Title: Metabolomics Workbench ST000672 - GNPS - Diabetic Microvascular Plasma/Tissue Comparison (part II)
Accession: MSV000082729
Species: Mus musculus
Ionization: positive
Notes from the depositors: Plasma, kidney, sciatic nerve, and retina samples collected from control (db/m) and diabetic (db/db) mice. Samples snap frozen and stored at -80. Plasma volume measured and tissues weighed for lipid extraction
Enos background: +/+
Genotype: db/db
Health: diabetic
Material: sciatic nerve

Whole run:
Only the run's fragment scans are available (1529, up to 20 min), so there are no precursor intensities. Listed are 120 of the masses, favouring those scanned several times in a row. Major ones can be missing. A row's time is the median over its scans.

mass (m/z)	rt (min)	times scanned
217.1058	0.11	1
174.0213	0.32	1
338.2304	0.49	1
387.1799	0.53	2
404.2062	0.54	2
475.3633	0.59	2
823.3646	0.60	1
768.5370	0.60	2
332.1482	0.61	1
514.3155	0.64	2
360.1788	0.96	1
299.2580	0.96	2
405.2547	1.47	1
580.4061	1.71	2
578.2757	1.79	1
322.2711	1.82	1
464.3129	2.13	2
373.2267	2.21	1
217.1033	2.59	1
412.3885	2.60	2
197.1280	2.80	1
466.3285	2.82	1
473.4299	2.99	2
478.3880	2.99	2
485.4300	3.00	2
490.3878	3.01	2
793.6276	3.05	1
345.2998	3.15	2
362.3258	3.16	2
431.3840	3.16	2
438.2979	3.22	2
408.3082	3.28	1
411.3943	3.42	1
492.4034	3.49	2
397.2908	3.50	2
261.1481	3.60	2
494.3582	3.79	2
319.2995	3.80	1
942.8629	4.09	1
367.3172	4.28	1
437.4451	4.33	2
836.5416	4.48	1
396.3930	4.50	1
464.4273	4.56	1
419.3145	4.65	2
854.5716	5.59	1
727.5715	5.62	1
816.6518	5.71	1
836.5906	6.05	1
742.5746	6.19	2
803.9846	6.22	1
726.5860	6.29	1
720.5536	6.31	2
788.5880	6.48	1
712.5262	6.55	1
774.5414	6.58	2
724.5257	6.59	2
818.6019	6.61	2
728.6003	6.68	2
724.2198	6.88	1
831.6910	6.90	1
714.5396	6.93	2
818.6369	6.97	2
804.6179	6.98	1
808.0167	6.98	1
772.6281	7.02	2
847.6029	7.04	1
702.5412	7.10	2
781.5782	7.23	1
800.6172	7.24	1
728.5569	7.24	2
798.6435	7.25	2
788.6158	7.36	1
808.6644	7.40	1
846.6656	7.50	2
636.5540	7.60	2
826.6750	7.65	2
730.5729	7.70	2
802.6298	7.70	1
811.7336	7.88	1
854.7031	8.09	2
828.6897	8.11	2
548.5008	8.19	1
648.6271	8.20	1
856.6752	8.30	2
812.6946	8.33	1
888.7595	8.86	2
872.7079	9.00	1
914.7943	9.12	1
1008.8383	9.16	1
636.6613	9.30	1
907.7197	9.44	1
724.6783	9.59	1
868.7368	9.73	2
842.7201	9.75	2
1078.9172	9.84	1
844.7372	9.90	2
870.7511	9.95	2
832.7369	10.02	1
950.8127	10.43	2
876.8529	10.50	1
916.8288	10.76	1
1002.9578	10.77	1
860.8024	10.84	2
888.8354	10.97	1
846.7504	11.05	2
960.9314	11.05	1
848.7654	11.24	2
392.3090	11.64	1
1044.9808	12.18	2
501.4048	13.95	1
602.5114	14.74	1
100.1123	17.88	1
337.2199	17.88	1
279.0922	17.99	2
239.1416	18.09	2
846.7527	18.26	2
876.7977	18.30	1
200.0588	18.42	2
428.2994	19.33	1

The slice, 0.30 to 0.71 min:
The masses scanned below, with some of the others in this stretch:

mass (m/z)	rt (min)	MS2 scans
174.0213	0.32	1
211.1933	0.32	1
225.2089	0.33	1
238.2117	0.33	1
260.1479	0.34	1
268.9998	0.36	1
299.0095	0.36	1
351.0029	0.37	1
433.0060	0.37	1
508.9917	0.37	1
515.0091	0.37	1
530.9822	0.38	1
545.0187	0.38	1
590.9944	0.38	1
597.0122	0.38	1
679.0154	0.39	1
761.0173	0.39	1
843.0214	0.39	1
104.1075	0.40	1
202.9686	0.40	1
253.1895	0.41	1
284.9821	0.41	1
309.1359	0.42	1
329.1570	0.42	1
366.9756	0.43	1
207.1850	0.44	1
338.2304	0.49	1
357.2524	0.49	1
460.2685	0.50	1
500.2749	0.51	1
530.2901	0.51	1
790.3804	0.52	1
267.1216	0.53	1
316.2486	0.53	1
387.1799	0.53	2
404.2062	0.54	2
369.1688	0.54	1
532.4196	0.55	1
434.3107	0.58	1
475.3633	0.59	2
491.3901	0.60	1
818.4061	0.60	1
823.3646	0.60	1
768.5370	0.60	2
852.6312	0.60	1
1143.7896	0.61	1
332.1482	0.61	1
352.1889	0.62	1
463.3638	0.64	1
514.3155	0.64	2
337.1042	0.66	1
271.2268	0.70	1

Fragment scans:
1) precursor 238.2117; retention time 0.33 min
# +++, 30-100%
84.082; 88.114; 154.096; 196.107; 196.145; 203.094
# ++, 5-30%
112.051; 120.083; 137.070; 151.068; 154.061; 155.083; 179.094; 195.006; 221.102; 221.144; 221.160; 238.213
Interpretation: Unassigned.

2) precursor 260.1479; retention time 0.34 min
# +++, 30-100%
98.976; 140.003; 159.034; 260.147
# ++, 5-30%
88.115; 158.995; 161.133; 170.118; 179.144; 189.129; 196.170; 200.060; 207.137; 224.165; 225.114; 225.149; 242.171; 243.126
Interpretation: Tentative composition C12H22NO5+. This spectrum alone may not be enough to confirm it. Much of the strong signal is not assigned to this ion.

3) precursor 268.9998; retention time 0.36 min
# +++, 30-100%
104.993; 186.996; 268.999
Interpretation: Probably not a sample metabolite as such: salt cluster ion, C6H9O6Na4+. (p = 0.97)

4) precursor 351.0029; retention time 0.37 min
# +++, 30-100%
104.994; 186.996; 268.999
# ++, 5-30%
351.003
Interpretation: Probably not a sample metabolite as such: salt cluster ion, C8H12O8Na5+. (p = 0.88)

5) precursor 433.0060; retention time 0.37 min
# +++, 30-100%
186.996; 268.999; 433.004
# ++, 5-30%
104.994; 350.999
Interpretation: Probably not a sample metabolite as such: salt cluster ion, C10H15O10Na6+. (p = 0.83)

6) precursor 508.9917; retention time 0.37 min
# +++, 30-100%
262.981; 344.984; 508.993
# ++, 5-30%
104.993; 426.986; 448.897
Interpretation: Reads as inorganic or metal-containing ion. (p = 0.80)

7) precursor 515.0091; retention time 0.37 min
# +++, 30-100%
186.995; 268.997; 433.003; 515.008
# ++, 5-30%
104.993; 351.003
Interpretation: Probably not a sample metabolite as such: salt cluster ion, C12H18O12Na7+. (p = 0.92)

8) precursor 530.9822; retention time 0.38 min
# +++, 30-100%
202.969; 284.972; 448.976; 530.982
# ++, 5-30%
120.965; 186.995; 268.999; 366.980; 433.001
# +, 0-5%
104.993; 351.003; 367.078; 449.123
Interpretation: Reads as inorganic or metal-containing ion. (p = 0.80)

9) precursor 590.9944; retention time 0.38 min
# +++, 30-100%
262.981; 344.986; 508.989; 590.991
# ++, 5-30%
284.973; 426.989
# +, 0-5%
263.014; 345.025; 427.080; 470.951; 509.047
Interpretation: Reads as inorganic or metal-containing ion. (p = 0.80)

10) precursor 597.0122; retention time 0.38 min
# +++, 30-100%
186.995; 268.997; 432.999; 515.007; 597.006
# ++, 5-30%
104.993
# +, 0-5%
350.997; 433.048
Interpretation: Probably not a sample metabolite as such: salt cluster ion, C14H21O14Na8+. (p = 0.87)

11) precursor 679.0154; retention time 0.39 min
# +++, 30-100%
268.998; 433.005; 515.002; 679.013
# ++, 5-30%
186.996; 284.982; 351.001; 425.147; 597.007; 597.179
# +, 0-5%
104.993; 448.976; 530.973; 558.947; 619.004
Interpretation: Probably not a sample metabolite as such: salt cluster ion, C16H24O16Na9+. (p = 0.87)

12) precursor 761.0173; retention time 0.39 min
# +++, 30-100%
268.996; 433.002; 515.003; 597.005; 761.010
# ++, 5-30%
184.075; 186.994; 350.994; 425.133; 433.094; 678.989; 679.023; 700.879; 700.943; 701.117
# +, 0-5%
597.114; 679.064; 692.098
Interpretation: Probably not a sample metabolite as such: salt cluster ion, C18H27O18Na10+. (p = 0.86)

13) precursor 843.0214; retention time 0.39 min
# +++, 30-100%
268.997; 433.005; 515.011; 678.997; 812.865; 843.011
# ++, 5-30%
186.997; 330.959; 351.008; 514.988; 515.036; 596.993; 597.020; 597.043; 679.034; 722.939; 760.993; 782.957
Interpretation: Probably not a sample metabolite as such: salt cluster ion, C20H30O20Na11+. A better scan would help confirm this. (p = 0.79)

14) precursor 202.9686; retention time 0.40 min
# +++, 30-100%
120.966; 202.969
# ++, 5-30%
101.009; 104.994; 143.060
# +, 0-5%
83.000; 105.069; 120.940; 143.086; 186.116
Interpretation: Probably not a sample metabolite as such: salt cluster ion, C4H6O4Na2K+. (p = 0.97)

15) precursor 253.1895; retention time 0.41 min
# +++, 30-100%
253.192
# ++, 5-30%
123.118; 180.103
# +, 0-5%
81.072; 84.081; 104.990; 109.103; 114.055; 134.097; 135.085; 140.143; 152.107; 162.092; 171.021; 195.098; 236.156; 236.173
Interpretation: Tentative composition C14H25N2O2+. (p = 0.81).
Candidates for C14H24N2O2 [M+H]+, with the chance of each:
1-(2,2,6,6-tetramethylpiperidin-4-yl)piperidine-2,6-dione, CC1(C)CC(N2C(=O)CCCC2=O)CC(C)(C)N1 0.21
CC1CC(=O)N(C2CC(C)(C)NC(C)(C)C2)C1=O 0.12
not listed 0.67
Fragment ions:
84.081 C5H10N+
114.055 C5H8NO2+
123.118 C9H15+
134.097 C9H12N+
140.143 C9H18N+
152.107 C9H14NO+
180.103 C10H14NO2+ (loss of C4H11N)
253.192 C14H25N2O2+ (precursor)

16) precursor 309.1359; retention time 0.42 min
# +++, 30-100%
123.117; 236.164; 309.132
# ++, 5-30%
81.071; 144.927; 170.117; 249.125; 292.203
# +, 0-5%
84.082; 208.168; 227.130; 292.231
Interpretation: Small ions: 123.117 C9H15+, 81.071 C6H9+. Tentative formulas, best first: C14H21N4O2S+, score 0.29.

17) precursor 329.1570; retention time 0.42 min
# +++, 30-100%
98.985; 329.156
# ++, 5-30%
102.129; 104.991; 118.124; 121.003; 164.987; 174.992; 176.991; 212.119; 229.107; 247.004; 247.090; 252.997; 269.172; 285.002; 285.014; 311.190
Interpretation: Small ions: 102.129 C6H16N+.

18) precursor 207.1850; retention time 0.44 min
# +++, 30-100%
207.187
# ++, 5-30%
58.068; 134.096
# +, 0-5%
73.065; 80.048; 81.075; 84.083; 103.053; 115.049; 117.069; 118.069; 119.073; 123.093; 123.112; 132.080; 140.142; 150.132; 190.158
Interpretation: Tentative composition C13H23N2+. This spectrum alone may not be enough to confirm it. (p = 0.78).
Candidates for C13H22N2 [M+H]+, with the chance of each:
2,2,6,6-tetramethyl-4-pyrrol-1-ylpiperidine, CC1(C)CC(n2cccc2)CC(C)(C)N1 0.11
2,2,6,6-tetramethyl-4-(1H-pyrrol-2-yl)piperidine, CC1(C)CC(c2ccc[nH]2)CC(C)(C)N1 0.05
not listed 0.84
Fragment ions:
119.073 C8H9N+•
134.096 C9H12N+ (loss of C4H11N)
207.187 C13H23N2+ (precursor)

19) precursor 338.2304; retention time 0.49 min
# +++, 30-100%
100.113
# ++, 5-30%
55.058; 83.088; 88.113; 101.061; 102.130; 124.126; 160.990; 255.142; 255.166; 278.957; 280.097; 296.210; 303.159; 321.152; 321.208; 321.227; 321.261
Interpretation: Small ions: 100.113 C6H14N+, 88.113 C5H14N+. Tentative formulas, best first: C19H32NO4+, score 0.22.

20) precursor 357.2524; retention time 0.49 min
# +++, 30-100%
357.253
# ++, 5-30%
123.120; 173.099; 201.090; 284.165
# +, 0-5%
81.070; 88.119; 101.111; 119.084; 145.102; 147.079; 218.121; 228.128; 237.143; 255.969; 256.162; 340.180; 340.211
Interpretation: Tentative composition C22H33N2O2+. A better scan would help confirm this.

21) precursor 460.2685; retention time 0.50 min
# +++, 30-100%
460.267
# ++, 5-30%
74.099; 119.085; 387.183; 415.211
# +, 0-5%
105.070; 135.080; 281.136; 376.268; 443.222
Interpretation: Tentative composition C26H38NO6+. (p = 0.59).
Fragment ions:
105.070 C8H9+
119.085 C9H11+
135.080 C9H11O+
387.183 C22H27O6+ (loss of C4H11N)
415.211 C24H31O6+ (loss of C2H7N)
460.267 C26H38NO6+ (precursor)

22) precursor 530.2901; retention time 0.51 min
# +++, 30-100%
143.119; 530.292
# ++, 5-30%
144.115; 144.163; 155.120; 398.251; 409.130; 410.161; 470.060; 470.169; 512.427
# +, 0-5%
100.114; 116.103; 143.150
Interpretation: Neutral losses: C5H8O4 to 398.251. Small ions: 143.119 C7H15N2O+.

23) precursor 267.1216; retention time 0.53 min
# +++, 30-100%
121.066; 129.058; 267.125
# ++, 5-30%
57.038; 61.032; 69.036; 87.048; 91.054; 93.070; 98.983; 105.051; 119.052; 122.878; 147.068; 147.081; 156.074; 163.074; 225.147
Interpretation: Tentative composition C14H19O5+. This spectrum alone may not be enough to confirm it.

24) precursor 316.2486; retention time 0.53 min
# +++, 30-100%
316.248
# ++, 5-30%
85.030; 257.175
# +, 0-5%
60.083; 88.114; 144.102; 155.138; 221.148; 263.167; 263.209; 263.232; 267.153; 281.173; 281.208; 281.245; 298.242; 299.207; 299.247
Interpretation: [M+H]+ of CAR 10:0, C17H33NO4 (rule-based lipid annotation).
Fragment ions:
144.102 C7H14NO2+
257.175 C14H25O4+ (loss of C3H9N)
316.248 C17H34NO4+ (precursor)

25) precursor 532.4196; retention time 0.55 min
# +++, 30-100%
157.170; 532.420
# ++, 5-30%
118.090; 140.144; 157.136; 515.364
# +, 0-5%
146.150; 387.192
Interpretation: Small ions: 157.170 C9H21N2+, 140.144 C9H18N+.

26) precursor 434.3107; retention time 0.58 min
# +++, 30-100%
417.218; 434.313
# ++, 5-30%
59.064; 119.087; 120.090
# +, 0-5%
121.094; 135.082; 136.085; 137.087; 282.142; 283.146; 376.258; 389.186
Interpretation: Small ions: 135.082 C9H11O+, 119.087 C9H11+.

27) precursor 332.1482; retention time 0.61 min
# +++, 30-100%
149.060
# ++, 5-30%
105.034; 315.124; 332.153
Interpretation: [M+NH4]+ of C18H18O5, probably Diethylene glycol dibenzoate, O=C(OCCOCCOC(=O)c1ccccc1)c1ccccc1. (p = 0.87). Likely class: Benzene and substituted derivatives.
Candidates for C18H18O5 [M+NH4]+, with the chance of each:
Diethylene glycol dibenzoate, O=C(OCCOCCOC(=O)c1ccccc1)c1ccccc1 0.87
not listed 0.13
Fragment ions:
105.034 C7H5O+ benzoyl
149.060 C9H9O2+ (*CCOC(=O)c1ccccc1)
315.124 C18H19O5+ (loss of NH3)
332.153 C18H22NO5+ (precursor)

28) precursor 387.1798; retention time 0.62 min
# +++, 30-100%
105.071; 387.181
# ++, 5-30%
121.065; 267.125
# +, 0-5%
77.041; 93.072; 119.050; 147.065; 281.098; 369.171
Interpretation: Ion C22H27O6+, likely [M+H]+ of C22H26O6; structure open. (p = 0.90).
Candidates for C22H26O6 [M+H]+, with the chance of each:
Cc1ccc(C2OC3COC(c4ccc(C)cc4)OC3C(C(O)CO)O2)cc1 0.51
Cc1ccc(C2OCC(C3OC(c4ccc(C)cc4)OC3C(O)CO)O2)cc1 0.05
Cc1ccc(C2OCC(C(O)C(O)C3COC(c4ccc(C)cc4)O3)O2)cc1 0.04
not listed 0.40
Fragment ions:
105.071 C8H9+
121.065 C8H9O+
387.181 C22H27O6+ (precursor)

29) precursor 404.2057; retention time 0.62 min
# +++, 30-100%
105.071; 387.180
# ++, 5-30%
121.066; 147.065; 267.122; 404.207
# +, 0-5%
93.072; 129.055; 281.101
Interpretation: Elutes with scan 28, and together they fit one molecule, C22H26O6, as [M+H]+ there and [M+NH4]+ here. The ion is then C22H30NO6+.
Candidates for C22H26O6 [M+NH4]+, with the chance of each:
Cc1ccc(C2OC3COC(c4ccc(C)cc4)OC3C(C(O)CO)O2)cc1 0.47
Cc1cccc(C2OC3COC(c4cccc(C)c4)OC3C(C(O)CO)O2)c1 0.06
Cc1ccccc1C1OC2COC(c3ccccc3C)OC2C(C(O)CO)O1 0.05
Cc1ccc(C2OCC(C3OC(c4ccc(C)cc4)OC3C(O)CO)O2)cc1 0.04
not listed 0.38
Fragment ions:
105.071 C8H9+
121.066 C8H9O+
129.055 C6H9O3+
147.065 C6H11O4+
267.122 C14H19O5+
387.180 C22H27O6+ (loss of NH3)
404.207 C22H30NO6+ (precursor)

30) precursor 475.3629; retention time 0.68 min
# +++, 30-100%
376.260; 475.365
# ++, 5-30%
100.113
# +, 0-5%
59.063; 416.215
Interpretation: Small ions: 100.113 C6H14N+. Tentative formulas, best first: C27H47N4O3+, score 0.14.

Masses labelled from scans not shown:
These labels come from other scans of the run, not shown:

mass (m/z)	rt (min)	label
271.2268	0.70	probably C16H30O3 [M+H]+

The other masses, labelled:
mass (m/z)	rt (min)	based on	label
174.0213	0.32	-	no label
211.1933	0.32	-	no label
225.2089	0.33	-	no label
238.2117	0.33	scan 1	no label
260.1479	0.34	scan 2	tentatively C12H22NO5+ (the spectrum may be mixed)
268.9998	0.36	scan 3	probably a salt cluster ion
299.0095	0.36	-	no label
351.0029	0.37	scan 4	probably a salt cluster ion
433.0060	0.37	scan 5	probably a salt cluster ion
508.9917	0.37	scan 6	probably an inorganic or metal-containing ion
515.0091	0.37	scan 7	probably a salt cluster ion
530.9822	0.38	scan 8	probably an inorganic or metal-containing ion
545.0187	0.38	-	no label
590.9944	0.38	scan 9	probably an inorganic or metal-containing ion
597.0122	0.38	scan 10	probably a salt cluster ion
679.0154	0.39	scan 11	probably a salt cluster ion
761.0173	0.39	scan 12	probably a salt cluster ion
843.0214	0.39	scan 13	probably a salt cluster ion
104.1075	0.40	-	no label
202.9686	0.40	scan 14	probably a salt cluster ion
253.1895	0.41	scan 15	tentatively C14H25N2O2+
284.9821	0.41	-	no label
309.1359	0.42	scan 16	no label
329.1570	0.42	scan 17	no label
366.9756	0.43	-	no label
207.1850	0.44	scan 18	tentatively C13H23N2+
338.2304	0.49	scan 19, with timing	probably [M+Na]+ of the molecule that gives 316.2486 (CAR 10:0)
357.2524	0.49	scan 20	tentatively C22H33N2O2+
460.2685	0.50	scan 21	tentatively C26H38NO6+
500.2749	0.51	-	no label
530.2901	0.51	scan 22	no label
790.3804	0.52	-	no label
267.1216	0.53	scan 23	tentatively C14H19O5+
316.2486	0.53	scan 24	CAR 10:0, C17H33NO4 [M+H]+
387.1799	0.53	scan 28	probably C22H26O6 [M+H]+
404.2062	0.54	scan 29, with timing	probably [M+NH4]+ of the molecule that gives 387.1799 (C22H26O6)
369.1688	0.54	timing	probably [M+H-H2O]+ of the molecule that gives 387.1799 (C22H26O6)
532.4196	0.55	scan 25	no label
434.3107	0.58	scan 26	no label
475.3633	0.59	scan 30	no label
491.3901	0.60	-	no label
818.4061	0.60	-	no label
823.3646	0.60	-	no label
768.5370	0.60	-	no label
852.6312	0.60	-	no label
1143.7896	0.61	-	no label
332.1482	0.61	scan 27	likely Diethylene glycol dibenzoate, C18H18O5 [M+NH4]+, usually a lab contaminant
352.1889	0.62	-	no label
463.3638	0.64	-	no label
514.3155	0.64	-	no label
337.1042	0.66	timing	probably [M+Na]+ of the molecule that gives 332.1482 (likely Diethylene glycol dibenzoate), usually a lab contaminant

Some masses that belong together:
- At 0.53 min, 2 masses probably come from one molecule, CAR 10:0 (C17H33NO4): 316.2486 [M+H]+ and 338.2304 [M+Na]+.
- At 0.53 min, 3 masses probably come from one molecule, C22H26O6: 387.1799 [M+H]+, 404.2062 [M+NH4]+ and 369.1688 [M+H-H2O]+.
- At 0.61 min, 2 masses probably come from one molecule, likely Diethylene glycol dibenzoate (C18H18O5), usually a lab contaminant: 332.1482 [M+NH4]+ and 337.1042 [M+Na]+.